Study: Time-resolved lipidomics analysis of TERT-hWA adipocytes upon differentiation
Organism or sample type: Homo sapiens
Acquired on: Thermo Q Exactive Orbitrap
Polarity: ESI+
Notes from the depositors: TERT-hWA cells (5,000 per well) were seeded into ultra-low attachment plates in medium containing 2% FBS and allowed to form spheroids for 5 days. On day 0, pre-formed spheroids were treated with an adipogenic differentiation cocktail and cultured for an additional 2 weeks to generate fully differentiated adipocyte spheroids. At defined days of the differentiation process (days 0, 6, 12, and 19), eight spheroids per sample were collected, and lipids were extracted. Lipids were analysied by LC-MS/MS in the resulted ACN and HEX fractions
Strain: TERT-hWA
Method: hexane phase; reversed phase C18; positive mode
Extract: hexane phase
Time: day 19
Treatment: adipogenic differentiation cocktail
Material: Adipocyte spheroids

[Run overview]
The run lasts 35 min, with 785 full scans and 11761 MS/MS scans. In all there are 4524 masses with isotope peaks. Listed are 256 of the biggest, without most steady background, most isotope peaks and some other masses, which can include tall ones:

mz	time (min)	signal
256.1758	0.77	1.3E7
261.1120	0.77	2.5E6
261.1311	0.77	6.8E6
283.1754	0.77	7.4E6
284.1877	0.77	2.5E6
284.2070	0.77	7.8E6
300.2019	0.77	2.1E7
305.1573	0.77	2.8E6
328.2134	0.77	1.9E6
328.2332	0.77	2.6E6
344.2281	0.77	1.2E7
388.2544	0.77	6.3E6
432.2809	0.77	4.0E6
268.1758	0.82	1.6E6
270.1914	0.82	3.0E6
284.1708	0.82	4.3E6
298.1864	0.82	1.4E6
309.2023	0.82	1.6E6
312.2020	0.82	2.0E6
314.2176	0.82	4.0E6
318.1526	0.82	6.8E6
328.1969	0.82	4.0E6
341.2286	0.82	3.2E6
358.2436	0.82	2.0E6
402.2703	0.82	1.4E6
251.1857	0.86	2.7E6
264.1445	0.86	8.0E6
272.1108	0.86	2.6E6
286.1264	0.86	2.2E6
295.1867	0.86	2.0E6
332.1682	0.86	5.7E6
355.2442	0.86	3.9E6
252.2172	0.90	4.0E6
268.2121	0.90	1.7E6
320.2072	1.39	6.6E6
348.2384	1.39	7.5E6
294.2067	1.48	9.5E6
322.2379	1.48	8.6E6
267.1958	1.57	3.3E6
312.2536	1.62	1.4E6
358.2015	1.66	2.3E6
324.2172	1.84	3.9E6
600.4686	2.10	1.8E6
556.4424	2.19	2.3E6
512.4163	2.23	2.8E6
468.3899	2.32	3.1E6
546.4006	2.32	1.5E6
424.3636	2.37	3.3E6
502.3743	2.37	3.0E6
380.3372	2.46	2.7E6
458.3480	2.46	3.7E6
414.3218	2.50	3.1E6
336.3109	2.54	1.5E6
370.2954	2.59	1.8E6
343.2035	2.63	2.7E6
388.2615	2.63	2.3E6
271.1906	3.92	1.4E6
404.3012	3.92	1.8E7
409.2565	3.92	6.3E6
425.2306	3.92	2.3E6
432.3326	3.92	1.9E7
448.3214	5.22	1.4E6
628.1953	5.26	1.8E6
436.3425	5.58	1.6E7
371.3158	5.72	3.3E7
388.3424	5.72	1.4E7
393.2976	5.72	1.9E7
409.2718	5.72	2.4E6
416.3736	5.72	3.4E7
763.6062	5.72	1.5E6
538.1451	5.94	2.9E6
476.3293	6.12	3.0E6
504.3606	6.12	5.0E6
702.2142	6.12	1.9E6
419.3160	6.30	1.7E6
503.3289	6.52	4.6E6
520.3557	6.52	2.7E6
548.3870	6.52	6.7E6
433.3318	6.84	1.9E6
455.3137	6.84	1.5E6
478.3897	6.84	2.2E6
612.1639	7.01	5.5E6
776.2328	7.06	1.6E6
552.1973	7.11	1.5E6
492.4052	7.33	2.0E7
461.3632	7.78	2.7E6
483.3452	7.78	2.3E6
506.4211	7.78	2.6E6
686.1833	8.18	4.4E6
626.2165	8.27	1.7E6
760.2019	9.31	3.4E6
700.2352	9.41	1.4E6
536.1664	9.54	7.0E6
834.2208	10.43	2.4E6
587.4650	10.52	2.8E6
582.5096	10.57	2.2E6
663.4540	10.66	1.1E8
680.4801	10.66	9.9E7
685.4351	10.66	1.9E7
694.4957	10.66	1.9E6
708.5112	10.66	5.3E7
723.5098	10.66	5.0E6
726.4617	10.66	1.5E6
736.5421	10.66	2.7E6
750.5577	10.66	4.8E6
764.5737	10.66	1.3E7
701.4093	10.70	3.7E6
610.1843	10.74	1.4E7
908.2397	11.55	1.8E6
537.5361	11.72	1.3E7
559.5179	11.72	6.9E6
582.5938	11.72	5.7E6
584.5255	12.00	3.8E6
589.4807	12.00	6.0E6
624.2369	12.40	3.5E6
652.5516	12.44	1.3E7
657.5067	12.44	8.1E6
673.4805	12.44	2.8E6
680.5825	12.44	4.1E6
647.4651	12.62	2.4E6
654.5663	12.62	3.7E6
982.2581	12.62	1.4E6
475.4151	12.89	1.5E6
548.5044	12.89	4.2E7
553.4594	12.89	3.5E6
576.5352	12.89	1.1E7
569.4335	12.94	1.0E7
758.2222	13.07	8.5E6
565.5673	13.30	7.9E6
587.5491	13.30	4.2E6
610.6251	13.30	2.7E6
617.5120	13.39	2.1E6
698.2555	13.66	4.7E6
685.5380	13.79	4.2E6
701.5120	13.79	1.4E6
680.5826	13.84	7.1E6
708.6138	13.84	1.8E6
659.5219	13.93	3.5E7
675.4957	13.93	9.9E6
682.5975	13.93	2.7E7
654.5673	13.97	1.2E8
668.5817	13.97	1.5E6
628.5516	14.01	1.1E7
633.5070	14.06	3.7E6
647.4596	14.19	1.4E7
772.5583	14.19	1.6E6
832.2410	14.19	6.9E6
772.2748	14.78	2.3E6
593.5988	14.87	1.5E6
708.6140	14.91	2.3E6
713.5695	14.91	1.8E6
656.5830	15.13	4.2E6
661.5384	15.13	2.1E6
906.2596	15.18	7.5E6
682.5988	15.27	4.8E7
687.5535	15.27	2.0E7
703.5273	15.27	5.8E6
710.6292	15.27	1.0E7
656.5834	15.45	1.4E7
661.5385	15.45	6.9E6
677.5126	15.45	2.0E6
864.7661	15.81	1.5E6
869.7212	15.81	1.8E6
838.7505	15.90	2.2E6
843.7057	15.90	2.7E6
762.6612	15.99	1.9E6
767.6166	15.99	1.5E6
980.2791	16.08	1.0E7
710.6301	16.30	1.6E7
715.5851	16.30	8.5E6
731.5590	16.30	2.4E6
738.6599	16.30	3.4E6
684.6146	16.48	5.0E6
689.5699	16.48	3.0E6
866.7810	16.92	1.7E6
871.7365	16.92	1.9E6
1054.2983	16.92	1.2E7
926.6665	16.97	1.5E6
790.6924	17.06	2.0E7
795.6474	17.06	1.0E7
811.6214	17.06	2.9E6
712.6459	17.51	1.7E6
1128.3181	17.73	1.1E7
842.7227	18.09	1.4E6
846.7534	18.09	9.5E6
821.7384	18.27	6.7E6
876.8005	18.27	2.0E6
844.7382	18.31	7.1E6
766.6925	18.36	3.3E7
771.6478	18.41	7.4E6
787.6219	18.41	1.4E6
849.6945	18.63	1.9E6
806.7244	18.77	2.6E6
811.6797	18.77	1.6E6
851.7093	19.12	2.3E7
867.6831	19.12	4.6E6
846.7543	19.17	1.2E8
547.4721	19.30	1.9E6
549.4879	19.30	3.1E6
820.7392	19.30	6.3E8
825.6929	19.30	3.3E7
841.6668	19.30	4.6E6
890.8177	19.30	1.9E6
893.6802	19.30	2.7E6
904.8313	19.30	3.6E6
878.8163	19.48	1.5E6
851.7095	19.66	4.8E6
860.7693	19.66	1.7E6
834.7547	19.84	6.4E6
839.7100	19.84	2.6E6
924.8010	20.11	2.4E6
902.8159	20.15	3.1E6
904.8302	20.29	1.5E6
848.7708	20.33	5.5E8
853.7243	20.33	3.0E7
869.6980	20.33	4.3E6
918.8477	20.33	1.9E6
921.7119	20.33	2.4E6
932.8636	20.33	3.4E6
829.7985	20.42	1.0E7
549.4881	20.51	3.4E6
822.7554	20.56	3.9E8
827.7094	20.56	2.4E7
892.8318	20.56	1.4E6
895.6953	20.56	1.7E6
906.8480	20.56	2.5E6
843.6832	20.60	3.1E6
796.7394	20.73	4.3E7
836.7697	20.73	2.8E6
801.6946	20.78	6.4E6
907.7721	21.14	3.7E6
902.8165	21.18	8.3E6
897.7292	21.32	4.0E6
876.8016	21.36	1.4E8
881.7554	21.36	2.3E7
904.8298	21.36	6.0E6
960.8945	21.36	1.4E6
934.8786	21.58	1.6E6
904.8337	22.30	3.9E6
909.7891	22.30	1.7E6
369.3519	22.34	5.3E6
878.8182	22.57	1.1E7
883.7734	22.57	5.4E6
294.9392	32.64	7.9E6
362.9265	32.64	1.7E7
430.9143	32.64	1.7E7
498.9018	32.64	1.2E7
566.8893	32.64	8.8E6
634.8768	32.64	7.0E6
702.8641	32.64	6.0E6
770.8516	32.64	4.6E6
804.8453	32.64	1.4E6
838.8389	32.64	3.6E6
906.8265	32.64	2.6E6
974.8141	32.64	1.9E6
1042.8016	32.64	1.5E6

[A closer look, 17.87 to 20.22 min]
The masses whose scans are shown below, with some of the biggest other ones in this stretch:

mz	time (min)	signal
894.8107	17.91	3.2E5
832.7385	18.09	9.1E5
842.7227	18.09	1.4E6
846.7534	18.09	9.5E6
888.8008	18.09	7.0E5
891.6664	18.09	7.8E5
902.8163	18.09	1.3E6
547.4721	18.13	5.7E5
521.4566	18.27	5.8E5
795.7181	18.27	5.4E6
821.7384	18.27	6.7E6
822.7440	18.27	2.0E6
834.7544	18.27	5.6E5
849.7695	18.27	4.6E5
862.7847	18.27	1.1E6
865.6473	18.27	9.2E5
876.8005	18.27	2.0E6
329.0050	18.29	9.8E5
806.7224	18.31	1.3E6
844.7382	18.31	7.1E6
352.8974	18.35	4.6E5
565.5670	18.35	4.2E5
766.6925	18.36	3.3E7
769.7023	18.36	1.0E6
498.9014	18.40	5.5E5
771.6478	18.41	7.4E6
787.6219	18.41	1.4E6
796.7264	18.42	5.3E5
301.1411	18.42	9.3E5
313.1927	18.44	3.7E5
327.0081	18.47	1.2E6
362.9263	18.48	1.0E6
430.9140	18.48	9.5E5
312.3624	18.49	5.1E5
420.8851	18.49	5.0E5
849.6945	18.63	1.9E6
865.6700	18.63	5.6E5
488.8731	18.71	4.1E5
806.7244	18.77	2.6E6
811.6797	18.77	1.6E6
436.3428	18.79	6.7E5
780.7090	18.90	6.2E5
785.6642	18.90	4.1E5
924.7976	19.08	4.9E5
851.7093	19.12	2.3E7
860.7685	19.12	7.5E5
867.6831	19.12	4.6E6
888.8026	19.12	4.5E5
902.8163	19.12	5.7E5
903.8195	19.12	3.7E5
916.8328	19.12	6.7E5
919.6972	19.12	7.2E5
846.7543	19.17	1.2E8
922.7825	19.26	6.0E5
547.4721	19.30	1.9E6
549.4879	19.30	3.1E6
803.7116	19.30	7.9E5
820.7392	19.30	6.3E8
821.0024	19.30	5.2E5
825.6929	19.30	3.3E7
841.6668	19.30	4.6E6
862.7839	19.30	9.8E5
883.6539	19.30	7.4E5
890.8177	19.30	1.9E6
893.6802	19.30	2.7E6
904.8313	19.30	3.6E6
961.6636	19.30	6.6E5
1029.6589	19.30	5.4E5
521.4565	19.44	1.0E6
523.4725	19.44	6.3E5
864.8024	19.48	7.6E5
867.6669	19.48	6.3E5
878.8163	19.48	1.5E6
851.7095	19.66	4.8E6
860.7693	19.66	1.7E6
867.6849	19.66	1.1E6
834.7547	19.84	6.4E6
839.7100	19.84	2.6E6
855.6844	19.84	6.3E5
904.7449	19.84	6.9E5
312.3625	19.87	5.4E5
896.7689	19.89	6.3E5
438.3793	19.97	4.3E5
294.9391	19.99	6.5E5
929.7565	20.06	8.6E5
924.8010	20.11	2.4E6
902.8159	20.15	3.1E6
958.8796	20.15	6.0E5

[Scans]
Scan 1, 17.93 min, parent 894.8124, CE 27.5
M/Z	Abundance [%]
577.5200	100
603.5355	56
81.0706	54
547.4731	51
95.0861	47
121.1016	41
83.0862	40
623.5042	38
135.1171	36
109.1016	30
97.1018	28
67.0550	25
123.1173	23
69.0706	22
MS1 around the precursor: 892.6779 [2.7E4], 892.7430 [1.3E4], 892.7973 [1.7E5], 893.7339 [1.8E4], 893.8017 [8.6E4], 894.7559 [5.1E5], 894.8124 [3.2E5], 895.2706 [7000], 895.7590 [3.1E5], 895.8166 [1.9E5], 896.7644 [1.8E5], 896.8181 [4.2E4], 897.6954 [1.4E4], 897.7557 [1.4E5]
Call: Best ion formula, uncertain: C55H108NO7+. (p = 0.59) The spectrum may be mixed.
Assigned peaks:
- 67.0550 C5H7+
- 69.0706 C5H9+
- 81.0706 C6H9+
- 83.0862 C6H11+
- 95.0861 C7H11+
- 97.1018 C7H13+
- 109.1016 C8H13+
- 121.1016 C9H13+
- 123.1173 C9H15+
- 135.1171 C10H15+
- 577.5200 C37H69O4+

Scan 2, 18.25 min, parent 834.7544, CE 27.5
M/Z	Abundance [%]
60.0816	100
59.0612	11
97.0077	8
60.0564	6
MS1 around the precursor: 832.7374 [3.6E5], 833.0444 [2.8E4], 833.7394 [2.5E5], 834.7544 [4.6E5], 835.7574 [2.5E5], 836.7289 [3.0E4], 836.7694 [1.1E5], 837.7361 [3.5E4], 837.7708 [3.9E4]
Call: Fragments with one fitting formula: 60.0816 C3H10N+, 59.0612 C2H7N2+. Formula: undetermined. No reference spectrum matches.

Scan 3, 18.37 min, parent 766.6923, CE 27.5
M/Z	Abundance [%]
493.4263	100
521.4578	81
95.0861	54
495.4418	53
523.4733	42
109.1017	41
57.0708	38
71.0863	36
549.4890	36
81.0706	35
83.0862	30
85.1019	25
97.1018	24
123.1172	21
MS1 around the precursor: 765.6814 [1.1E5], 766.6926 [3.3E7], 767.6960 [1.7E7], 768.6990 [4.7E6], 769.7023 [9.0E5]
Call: [M+NH4]+ of TG 44:1, C47H88O6 (rule-based lipid annotation).
Assigned peaks:
- 57.0708 C4H9+
- 71.0863 C5H11+
- 81.0706 C6H9+
- 83.0862 C6H11+
- 85.1019 C6H13+
- 95.0861 C7H11+
- 97.1018 C7H13+
- 109.1017 C8H13+
- 123.1172 C9H15+
- 493.4263 C31H57O4+
- 495.4418 C31H59O4+
- 521.4578 C33H61O4+
- 523.4733 C33H63O4+
- 549.4890 C35H65O4+

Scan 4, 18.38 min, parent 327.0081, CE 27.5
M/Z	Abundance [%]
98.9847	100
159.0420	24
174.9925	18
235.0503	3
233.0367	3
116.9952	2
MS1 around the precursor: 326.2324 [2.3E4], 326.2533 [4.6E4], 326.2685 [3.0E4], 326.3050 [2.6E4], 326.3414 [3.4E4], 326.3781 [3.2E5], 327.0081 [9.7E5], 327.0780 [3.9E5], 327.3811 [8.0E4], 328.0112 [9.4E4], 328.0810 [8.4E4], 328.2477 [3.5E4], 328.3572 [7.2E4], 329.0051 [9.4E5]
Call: Best ion formula, uncertain: C9H19Cl3O4P+.

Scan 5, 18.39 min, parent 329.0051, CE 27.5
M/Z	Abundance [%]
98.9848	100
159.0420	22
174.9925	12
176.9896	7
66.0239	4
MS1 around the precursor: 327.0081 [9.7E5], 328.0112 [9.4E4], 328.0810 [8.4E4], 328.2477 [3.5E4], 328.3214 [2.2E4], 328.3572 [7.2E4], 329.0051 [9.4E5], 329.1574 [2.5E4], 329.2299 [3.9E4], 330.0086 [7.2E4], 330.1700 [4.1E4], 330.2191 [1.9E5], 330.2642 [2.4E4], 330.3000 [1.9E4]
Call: Best ion formula, uncertain: C9H19Cl3O4P+. The selected precursor is its M+2 isotope peak.

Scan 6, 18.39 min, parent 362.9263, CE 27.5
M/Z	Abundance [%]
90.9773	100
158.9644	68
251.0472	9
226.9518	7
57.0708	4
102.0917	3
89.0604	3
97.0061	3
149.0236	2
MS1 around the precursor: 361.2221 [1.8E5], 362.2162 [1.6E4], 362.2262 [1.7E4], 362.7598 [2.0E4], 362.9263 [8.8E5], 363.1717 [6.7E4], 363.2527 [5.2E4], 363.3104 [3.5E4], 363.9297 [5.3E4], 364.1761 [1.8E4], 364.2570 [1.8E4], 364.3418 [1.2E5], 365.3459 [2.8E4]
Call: Likely salt cluster ion. (p = 0.94)

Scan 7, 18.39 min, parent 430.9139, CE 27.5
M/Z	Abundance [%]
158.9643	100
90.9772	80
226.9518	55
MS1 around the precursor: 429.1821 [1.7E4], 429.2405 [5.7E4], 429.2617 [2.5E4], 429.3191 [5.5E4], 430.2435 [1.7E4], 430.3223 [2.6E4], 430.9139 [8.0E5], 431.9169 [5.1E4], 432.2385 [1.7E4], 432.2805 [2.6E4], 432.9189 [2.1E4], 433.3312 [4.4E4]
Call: Likely salt cluster ion. (p = 0.84)

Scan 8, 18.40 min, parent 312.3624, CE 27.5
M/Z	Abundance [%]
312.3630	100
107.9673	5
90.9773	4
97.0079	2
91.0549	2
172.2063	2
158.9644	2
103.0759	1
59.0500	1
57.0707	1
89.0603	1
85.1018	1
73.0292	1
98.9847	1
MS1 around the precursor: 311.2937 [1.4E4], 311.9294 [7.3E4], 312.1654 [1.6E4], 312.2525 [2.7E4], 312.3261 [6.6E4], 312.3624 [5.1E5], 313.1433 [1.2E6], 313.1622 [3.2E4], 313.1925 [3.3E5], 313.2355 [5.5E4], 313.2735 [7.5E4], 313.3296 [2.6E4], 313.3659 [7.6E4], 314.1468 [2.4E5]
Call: Best ion formula, uncertain: C21H46N+. This spectrum alone may not be enough to confirm it.

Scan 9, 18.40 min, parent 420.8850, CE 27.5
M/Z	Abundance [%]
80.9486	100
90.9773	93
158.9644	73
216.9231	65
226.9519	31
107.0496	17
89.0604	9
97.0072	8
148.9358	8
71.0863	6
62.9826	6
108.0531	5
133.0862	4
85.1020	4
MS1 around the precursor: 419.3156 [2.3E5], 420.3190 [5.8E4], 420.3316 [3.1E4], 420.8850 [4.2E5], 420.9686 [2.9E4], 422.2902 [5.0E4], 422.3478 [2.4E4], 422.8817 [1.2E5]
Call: Likely inorganic or metal-containing ion. (p = 0.80)

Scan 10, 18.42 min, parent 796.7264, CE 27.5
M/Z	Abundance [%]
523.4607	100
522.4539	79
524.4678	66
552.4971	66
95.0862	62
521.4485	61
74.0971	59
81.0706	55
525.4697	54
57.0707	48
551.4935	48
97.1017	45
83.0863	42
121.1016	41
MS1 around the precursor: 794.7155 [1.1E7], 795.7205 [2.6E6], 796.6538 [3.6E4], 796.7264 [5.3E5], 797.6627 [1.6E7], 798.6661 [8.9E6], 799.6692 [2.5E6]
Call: Fragments with one fitting formula: 121.1016 C9H13+, 97.1017 C7H13+, 95.0862 C7H11+, 83.0863 C6H11+, 81.0706 C6H9+, 74.0971 C4H12N+, 57.0707 C4H9+. Formula: undetermined. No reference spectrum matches.

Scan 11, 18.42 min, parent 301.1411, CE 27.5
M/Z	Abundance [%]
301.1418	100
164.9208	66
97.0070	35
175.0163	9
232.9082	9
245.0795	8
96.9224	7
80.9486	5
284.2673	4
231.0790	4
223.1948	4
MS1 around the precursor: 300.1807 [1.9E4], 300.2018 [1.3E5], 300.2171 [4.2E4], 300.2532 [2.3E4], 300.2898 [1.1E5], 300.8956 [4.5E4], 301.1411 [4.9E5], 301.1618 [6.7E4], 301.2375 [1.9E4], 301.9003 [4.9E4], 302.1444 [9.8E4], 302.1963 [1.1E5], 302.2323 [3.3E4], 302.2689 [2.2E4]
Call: Best ion formula, uncertain: C16H22NaO4+. This scan alone may not settle the call.

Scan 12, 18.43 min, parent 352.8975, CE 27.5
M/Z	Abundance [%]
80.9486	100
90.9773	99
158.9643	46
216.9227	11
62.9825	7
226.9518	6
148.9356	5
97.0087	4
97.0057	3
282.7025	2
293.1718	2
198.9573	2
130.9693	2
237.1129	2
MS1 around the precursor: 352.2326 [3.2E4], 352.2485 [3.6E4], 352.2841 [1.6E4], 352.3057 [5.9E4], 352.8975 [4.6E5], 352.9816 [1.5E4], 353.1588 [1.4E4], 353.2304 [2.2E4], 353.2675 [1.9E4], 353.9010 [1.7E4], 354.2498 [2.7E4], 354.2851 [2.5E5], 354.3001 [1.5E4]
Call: Likely inorganic or metal-containing ion. (p = 0.80)

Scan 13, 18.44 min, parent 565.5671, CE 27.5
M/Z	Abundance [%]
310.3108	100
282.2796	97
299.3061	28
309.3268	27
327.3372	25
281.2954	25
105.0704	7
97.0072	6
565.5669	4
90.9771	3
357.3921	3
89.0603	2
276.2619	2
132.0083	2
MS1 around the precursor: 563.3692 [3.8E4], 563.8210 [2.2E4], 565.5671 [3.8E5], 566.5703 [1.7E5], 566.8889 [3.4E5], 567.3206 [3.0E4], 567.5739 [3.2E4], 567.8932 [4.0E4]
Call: Likely N-[2-(hexadecanoylamino)ethyl]octadecanamide, CCCCCCCCCCCCCCCCCC(=O)NCCNC(=O)CCCCCCCCCCCCCCC or a close isomer (C36H72N2O2, [M+H]+). (p = 0.73). Likely class: Fatty Acyls.
Assigned peaks:
- 105.0704 C8H9+
- 281.2954 C18H37N2+
- 282.2796 C18H36NO+
- 299.3061 C18H39N2O+
- 309.3268 C20H41N2+
- 310.3108 C20H40NO+
- 327.3372 C20H43N2O+
- 565.5669 C36H73N2O2+ (precursor)

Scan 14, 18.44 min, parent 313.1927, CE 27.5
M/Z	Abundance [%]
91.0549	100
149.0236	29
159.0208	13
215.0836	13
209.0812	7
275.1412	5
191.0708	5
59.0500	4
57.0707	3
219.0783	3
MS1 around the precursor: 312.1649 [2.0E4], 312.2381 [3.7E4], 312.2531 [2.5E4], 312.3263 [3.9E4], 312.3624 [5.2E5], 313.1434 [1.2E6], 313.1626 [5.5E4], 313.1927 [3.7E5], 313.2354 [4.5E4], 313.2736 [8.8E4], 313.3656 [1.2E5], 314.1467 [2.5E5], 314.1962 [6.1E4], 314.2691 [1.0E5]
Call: Fragments with one fitting formula: 91.0549 C7H7+. Formula candidates: C17H30O3P+ 0.24. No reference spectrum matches. The spectrum may be mixed.

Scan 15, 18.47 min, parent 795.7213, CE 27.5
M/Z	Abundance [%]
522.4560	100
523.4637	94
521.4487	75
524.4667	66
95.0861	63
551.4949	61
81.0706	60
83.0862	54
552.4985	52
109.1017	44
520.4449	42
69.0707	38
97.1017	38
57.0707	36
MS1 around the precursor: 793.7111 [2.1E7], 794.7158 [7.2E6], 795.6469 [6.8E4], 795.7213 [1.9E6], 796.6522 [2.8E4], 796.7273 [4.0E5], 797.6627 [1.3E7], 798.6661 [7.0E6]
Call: Fragments with one fitting formula: 109.1017 C8H13+, 97.1017 C7H13+, 95.0861 C7H11+, 83.0862 C6H11+, 81.0706 C6H9+, 69.0707 C5H9+, 57.0707 C4H9+. Formula: undetermined. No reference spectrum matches.

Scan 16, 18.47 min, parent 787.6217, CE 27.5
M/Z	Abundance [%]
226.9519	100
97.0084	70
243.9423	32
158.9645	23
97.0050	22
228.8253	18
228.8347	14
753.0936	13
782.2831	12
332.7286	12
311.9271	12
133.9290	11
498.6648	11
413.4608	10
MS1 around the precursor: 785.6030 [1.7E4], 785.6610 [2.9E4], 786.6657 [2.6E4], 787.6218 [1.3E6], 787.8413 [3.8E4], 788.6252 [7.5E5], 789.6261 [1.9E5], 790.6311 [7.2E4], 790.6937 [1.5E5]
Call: Comes out with scan 3, and together they fit one molecule, C47H88O6, as [M+NH4]+ there and [M+K]+ here. So this ion is probably C47H88KO6+.

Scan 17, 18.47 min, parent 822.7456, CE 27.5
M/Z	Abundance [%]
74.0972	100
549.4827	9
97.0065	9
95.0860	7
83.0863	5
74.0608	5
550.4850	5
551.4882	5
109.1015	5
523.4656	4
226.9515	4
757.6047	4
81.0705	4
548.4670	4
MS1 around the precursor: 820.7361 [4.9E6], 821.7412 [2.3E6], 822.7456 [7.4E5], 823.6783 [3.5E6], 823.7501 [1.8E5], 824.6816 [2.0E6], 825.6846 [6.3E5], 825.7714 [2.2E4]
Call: Fragments with one fitting formula: 95.0860 C7H11+, 83.0863 C6H11+, 74.0972 C4H12N+. Formula: undetermined. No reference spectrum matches.

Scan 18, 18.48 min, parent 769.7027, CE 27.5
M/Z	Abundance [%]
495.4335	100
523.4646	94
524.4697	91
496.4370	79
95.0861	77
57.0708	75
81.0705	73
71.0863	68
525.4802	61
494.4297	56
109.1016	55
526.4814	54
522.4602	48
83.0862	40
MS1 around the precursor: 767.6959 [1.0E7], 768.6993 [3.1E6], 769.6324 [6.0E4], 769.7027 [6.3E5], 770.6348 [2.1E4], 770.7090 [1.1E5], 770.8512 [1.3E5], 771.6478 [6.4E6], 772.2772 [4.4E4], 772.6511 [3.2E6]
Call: Fragments with one fitting formula: 109.1016 C8H13+, 95.0861 C7H11+, 83.0862 C6H11+, 81.0705 C6H9+, 71.0863 C5H11+. Formula: undetermined. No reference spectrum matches.

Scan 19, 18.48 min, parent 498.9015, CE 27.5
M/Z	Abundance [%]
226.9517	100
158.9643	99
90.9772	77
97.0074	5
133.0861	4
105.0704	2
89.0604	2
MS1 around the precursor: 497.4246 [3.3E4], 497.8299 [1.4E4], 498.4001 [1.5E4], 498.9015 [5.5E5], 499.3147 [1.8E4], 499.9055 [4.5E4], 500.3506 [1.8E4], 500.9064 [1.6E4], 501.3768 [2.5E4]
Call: Likely salt cluster ion. (p = 0.96)

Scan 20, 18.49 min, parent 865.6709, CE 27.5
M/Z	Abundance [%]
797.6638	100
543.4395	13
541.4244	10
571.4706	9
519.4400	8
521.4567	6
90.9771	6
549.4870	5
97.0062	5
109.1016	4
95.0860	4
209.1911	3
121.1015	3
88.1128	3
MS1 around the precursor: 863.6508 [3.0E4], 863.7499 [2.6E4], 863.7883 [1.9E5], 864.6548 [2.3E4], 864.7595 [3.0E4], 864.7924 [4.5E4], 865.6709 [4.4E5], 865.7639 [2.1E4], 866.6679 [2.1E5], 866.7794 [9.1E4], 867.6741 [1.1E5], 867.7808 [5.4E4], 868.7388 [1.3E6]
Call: Best ion formula, uncertain: C53H94KO6+. This ion alone may not settle the call.

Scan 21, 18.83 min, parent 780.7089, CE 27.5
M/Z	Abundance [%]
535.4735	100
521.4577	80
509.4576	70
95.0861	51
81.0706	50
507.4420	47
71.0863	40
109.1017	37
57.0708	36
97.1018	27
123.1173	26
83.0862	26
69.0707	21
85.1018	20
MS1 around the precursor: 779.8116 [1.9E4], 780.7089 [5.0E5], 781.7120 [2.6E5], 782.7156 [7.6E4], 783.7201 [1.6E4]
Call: Level 3: TG 45:1 | C48H90O6 | [M+NH4]+.
Assigned peaks:
- 57.0708 C4H9+
- 69.0707 C5H9+
- 71.0863 C5H11+
- 81.0706 C6H9+
- 83.0862 C6H11+
- 85.1018 C6H13+
- 95.0861 C7H11+
- 97.1018 C7H13+
- 109.1017 C8H13+
- 123.1173 C9H15+
- 507.4420 C32H59O4+
- 509.4576 C32H61O4+
- 521.4577 C33H61O4+
- 535.4735 C34H63O4+

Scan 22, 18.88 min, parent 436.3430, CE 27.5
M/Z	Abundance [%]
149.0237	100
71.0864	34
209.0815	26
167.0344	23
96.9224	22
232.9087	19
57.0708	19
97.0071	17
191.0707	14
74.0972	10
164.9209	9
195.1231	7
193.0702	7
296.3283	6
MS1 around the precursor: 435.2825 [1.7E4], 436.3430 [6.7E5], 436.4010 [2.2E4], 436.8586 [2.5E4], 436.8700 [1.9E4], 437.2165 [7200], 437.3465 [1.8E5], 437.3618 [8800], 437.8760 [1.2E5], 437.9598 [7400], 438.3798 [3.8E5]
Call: [M+NH4]+ of C26H42O4; a weak lead is Diisononyl phthalate, CC(C)CCCCCCOC(=O)c1ccccc1C(=O)OCCCCCCC(C)C or something close to it. (p = 0.65).
Assigned peaks:
- 57.0708 C4H9+
- 71.0864 C5H11+
- 149.0237 C8H5O3+
- 167.0344 C8H7O4+
- 191.0707 C11H11O3+
- 209.0815 C11H13O4+
Possible structures for C26H42O4 [M+NH4]+ (probability):
- Diisononyl phthalate, CC(C)CCCCCCOC(=O)c1ccccc1C(=O)OCCCCCCC(C)C: 26%
- 3-O-pentadecyl 1-O-propyl benzene-1,3-dicarboxylate, CCCCCCCCCCCCCCCOC(=O)c1cccc(C(=O)OCCC)c1: 3%
- Dinonyl phthalate, CCCCCCCCCOC(=O)c1ccccc1C(=O)OCCCCCCCCC: 3%
- Octyl decyl phthalate, CCCCCCCCCCOC(=O)c1ccccc1C(=O)OCCCCCCCC: 3%
- none of these: 65%

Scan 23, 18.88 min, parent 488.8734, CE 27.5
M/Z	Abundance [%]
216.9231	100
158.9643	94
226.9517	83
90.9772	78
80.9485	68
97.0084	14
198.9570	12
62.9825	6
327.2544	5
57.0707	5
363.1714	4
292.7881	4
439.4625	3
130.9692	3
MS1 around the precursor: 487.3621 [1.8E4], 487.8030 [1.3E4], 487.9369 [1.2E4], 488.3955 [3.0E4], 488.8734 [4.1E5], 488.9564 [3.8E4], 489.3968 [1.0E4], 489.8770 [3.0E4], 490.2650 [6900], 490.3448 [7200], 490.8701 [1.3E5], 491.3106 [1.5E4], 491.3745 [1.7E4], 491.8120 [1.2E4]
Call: Likely inorganic or metal-containing ion. (p = 0.80)

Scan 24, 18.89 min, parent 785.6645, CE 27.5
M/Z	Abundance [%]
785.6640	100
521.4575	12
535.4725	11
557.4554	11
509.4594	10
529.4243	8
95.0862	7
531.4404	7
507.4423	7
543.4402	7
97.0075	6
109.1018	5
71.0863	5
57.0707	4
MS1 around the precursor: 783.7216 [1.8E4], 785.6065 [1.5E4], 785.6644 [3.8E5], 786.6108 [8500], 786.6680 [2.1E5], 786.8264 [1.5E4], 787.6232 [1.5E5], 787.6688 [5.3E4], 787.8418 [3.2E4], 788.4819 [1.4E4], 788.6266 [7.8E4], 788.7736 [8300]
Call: Appears at about the same time as scan 21, and the two masses fit one molecule, C48H90O6, as [M+NH4]+ there and [M+Na]+ here. That would make the ion C48H90NaO6+.
Assigned peaks:
- 57.0707 C4H9+
- 71.0863 C5H11+
- 95.0862 C7H11+
- 109.1018 C8H13+
- 509.4594 C32H61O4+
- 529.4243 C32H58NaO4+
- 531.4404 C32H60NaO4+
- 543.4402 C33H60NaO4+
- 557.4554 C34H62NaO4+
- 785.6640 C48H90NaO6+ (precursor)

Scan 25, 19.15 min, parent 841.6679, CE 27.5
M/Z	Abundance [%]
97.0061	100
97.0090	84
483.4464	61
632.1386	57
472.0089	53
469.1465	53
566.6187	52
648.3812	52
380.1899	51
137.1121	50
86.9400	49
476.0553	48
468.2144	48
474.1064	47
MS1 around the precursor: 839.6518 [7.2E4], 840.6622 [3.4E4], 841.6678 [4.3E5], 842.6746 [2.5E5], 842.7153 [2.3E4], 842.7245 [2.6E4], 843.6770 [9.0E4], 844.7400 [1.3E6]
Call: Best ion formula, uncertain: C51H94KO6+. This ion alone may not settle the call. Some main peaks are unassigned, so the spectrum may be mixed.

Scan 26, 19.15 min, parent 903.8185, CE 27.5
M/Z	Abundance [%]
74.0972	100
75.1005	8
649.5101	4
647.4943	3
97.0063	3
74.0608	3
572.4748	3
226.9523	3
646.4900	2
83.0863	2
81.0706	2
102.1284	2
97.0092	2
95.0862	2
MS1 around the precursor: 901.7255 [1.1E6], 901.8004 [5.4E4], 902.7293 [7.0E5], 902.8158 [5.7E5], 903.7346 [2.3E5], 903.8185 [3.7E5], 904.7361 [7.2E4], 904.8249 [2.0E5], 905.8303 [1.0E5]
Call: Best ion formula, uncertain: C57H108NO6+. The selected precursor is its M+1 isotope peak. (p = 0.76)

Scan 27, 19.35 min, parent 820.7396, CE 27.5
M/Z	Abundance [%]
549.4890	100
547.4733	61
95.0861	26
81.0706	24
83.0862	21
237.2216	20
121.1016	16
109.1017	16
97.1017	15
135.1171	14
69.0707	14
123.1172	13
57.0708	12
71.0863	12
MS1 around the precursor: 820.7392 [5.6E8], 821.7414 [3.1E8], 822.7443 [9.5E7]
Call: This mass peaks at the same time as that of scan 25, and the two masses fit one molecule, C51H94O6, as [M+K]+ there and [M+NH4]+ here. Lipid: TG 48:2 (C51H94O6, [M+NH4]+).
Assigned peaks:
- 57.0708 C4H9+
- 69.0707 C5H9+
- 71.0863 C5H11+
- 81.0706 C6H9+
- 83.0862 C6H11+
- 95.0861 C7H11+
- 97.1017 C7H13+
- 109.1017 C8H13+
- 121.1016 C9H13+
- 123.1172 C9H15+
- 135.1171 C10H15+
- 237.2216 C16H29O+
- 547.4733 C35H63O4+
- 549.4890 C35H65O4+

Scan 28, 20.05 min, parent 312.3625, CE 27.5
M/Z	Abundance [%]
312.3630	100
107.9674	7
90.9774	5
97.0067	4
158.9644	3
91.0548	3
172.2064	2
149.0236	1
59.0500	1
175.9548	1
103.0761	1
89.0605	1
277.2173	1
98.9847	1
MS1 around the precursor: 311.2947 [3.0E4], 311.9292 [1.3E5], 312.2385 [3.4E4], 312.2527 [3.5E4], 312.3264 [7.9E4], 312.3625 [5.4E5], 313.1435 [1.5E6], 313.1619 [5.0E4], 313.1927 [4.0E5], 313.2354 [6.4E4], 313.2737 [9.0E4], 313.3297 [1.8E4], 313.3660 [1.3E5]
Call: Fragments with one fitting formula: 172.2064 C11H26N+, 103.0761 C5H11O2+, 91.0548 C7H7+, 89.0605 C4H9O2+, 59.0500 C3H7O+. Formula: undetermined. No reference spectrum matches.

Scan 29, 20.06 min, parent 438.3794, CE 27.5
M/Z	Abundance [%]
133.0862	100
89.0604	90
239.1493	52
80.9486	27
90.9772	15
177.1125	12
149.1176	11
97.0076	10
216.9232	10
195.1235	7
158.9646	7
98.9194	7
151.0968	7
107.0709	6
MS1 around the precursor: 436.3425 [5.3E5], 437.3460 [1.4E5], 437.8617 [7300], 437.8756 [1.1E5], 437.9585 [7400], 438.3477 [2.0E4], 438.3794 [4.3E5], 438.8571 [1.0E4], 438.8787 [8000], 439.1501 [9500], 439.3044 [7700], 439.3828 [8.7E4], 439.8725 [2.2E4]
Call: Ion C23H52NO6+, likely [M+NH4]+ of C23H48O6; structure open. (p = 0.90). Likely class: Organooxygen compounds.
Assigned peaks:
- 107.0709 C4H11O3+
- 149.1176 C7H17O3+
- 151.0968 C6H15O4+
- 195.1235 C8H19O5+
- 239.1493 C10H23O6+

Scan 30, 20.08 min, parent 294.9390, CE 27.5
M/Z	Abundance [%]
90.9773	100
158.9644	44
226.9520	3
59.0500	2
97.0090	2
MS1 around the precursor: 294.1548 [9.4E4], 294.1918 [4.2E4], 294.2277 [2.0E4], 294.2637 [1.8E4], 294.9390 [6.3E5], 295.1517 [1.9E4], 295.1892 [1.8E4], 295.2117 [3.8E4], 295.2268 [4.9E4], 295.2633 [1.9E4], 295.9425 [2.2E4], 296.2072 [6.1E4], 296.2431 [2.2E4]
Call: Likely salt cluster ion. (p = 0.80)

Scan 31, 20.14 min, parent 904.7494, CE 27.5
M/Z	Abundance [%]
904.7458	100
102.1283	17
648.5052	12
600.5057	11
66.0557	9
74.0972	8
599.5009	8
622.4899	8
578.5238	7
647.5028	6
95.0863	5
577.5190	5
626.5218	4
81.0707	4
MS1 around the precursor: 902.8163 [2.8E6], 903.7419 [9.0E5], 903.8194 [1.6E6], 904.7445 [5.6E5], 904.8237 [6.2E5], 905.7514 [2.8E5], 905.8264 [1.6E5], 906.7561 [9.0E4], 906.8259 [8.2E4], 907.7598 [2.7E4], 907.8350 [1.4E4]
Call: Composition C57H100NaO6+; not identified further. The selected precursor is its M+1 isotope peak. The spectrum may be mixed.

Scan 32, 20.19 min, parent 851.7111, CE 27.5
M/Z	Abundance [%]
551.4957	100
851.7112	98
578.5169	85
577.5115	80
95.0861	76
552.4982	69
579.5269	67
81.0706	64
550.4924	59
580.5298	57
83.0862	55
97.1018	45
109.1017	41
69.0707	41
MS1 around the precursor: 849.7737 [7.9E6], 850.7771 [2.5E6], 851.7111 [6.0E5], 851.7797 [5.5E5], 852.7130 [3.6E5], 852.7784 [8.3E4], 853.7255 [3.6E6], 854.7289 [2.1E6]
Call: Best ion formula, uncertain: C53H96NaO6+.

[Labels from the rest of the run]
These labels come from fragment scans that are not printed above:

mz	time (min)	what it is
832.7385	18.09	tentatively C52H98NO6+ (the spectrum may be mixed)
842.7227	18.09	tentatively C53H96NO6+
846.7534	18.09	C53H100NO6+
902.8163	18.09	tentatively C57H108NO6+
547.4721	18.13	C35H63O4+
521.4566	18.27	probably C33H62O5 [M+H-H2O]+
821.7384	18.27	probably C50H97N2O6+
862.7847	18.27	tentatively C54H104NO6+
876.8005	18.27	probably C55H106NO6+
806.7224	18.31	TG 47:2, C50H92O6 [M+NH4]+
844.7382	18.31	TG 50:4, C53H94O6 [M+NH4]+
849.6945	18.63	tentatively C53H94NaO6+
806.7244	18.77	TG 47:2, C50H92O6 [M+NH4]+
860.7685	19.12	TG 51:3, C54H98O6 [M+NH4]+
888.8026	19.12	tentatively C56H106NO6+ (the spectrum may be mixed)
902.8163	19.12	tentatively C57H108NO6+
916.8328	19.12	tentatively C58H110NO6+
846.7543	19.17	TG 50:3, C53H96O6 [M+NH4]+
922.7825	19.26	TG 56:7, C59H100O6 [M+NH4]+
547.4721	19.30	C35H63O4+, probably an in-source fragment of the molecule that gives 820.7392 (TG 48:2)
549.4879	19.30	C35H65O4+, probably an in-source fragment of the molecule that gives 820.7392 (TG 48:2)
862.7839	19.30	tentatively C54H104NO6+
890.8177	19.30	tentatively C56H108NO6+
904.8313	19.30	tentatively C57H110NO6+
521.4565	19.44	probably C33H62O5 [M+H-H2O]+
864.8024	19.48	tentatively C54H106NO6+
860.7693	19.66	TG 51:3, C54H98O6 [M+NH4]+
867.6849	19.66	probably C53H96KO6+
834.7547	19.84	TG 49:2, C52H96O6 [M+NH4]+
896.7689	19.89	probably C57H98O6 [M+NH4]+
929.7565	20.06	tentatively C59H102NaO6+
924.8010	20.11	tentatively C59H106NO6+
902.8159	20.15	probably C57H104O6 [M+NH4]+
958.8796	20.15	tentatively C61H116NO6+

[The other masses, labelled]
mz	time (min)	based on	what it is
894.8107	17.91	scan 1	tentatively C55H108NO7+ (the spectrum may be mixed)
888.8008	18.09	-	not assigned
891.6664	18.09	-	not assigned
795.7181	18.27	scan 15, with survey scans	probably an isotope peak of 792.7078
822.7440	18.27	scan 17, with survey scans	probably an isotope peak of 821.7384
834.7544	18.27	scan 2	not assigned
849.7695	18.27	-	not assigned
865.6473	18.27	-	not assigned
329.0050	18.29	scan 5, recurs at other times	perhaps an isotope peak of C9H19Cl3O4P+ (perhaps background, or a peak's tail)
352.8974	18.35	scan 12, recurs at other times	probably an inorganic or metal-containing ion (perhaps background, or a peak's tail)
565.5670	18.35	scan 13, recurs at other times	likely N-[2-(hexadecanoylamino)ethyl]octadecanamide or an isomer, C36H72N2O2 [M+H]+, usually a lab contaminant (perhaps background, or a peak's tail)
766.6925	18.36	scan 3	TG 44:1, C47H88O6 [M+NH4]+
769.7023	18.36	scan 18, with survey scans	probably an isotope peak of 766.6925
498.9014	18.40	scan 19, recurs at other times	probably a salt cluster ion (perhaps background, or a peak's tail)
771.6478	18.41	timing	probably [M+Na]+ of the molecule that gives 766.6925 (TG 44:1)
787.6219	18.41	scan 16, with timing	probably [M+K]+ of the molecule that gives 766.6925 (TG 44:1)
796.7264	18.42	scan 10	not assigned
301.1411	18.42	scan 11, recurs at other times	tentatively C16H22NaO4+ (perhaps background, or a peak's tail)
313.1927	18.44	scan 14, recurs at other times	not assigned (perhaps background, or a peak's tail)
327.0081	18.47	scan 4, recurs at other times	tentatively C9H19Cl3O4P+ (perhaps background, or a peak's tail)
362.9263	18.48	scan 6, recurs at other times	probably a salt cluster ion (perhaps background, or a peak's tail)
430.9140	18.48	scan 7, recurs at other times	probably a salt cluster ion (perhaps background, or a peak's tail)
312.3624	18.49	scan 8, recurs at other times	tentatively C21H46N+ (perhaps background, or a peak's tail)
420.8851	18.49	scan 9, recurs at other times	probably an inorganic or metal-containing ion (perhaps background, or a peak's tail)
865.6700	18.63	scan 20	tentatively C53H94KO6+
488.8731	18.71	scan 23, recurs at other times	probably an inorganic or metal-containing ion (perhaps background, or a peak's tail)
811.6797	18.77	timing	probably [M+Na]+ of the molecule that gives 806.7244 (TG 47:2)
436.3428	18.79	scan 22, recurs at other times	tentatively Diisononyl phthalate or an isomer, C26H42O4 [M+NH4]+, usually a lab contaminant (perhaps background, or a peak's tail)
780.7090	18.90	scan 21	TG 45:1, C48H90O6 [M+NH4]+
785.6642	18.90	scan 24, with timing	probably [M+Na]+ of the molecule that gives 780.7090 (TG 45:1)
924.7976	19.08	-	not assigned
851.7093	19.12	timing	probably [M+Na]+ of the molecule that gives 846.7543 (TG 50:3)
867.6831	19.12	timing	probably [M+K]+ of the molecule that gives 846.7543 (TG 50:3)
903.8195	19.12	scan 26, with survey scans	probably an isotope peak of 902.8163
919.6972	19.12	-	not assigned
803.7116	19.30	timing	probably [M+H]+ of the molecule that gives 820.7392 (TG 48:2)
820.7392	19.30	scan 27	TG 48:2, C51H94O6 [M+NH4]+
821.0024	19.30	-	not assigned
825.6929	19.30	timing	probably [M+Na]+ of the molecule that gives 820.7392 (TG 48:2)
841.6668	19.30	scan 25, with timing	probably [M+K]+ of the molecule that gives 820.7392 (TG 48:2)
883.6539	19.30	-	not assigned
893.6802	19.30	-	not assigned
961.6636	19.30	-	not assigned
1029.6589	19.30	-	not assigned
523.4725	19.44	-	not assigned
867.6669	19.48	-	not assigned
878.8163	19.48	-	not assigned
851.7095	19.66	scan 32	tentatively C53H96NaO6+
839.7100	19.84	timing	probably [M+Na]+ of the molecule that gives 834.7547 (TG 49:2)
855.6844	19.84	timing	probably [M+K]+ of the molecule that gives 834.7547 (TG 49:2)
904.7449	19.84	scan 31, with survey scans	probably an isotope peak of 903.7415
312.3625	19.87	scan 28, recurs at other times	not assigned (perhaps background, or a peak's tail)
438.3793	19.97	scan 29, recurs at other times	probably C23H48O6 [M+NH4]+ (perhaps background, or a peak's tail)
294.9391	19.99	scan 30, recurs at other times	probably a salt cluster ion (perhaps background, or a peak's tail)

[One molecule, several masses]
- At 18.36 min, 3 masses probably come from one molecule, TG 44:1 (C47H88O6): 766.6925 [M+NH4]+, 771.6478 [M+Na]+ and 787.6219 [M+K]+.
- At 18.77 min, 2 masses probably come from one molecule, TG 47:2 (C50H92O6): 806.7244 [M+NH4]+ and 811.6797 [M+Na]+.
- At 18.90 min, 2 masses probably come from one molecule, TG 45:1 (C48H90O6): 780.7090 [M+NH4]+ and 785.6642 [M+Na]+.
- At 19.17 min, 3 masses probably come from one molecule, TG 50:3 (C53H96O6): 846.7543 [M+NH4]+, 851.7093 [M+Na]+ and 867.6831 [M+K]+.
- At 19.30 min, 6 masses probably come from one molecule, TG 48:2 (C51H94O6): 820.7392 [M+NH4]+, 803.7116 [M+H]+, 825.6929 [M+Na]+, 841.6668 [M+K]+, 547.4721 fragment and 549.4879 fragment.
- At 19.84 min, 3 masses probably come from one molecule, TG 49:2 (C52H96O6): 834.7547 [M+NH4]+, 839.7100 [M+Na]+ and 855.6844 [M+K]+.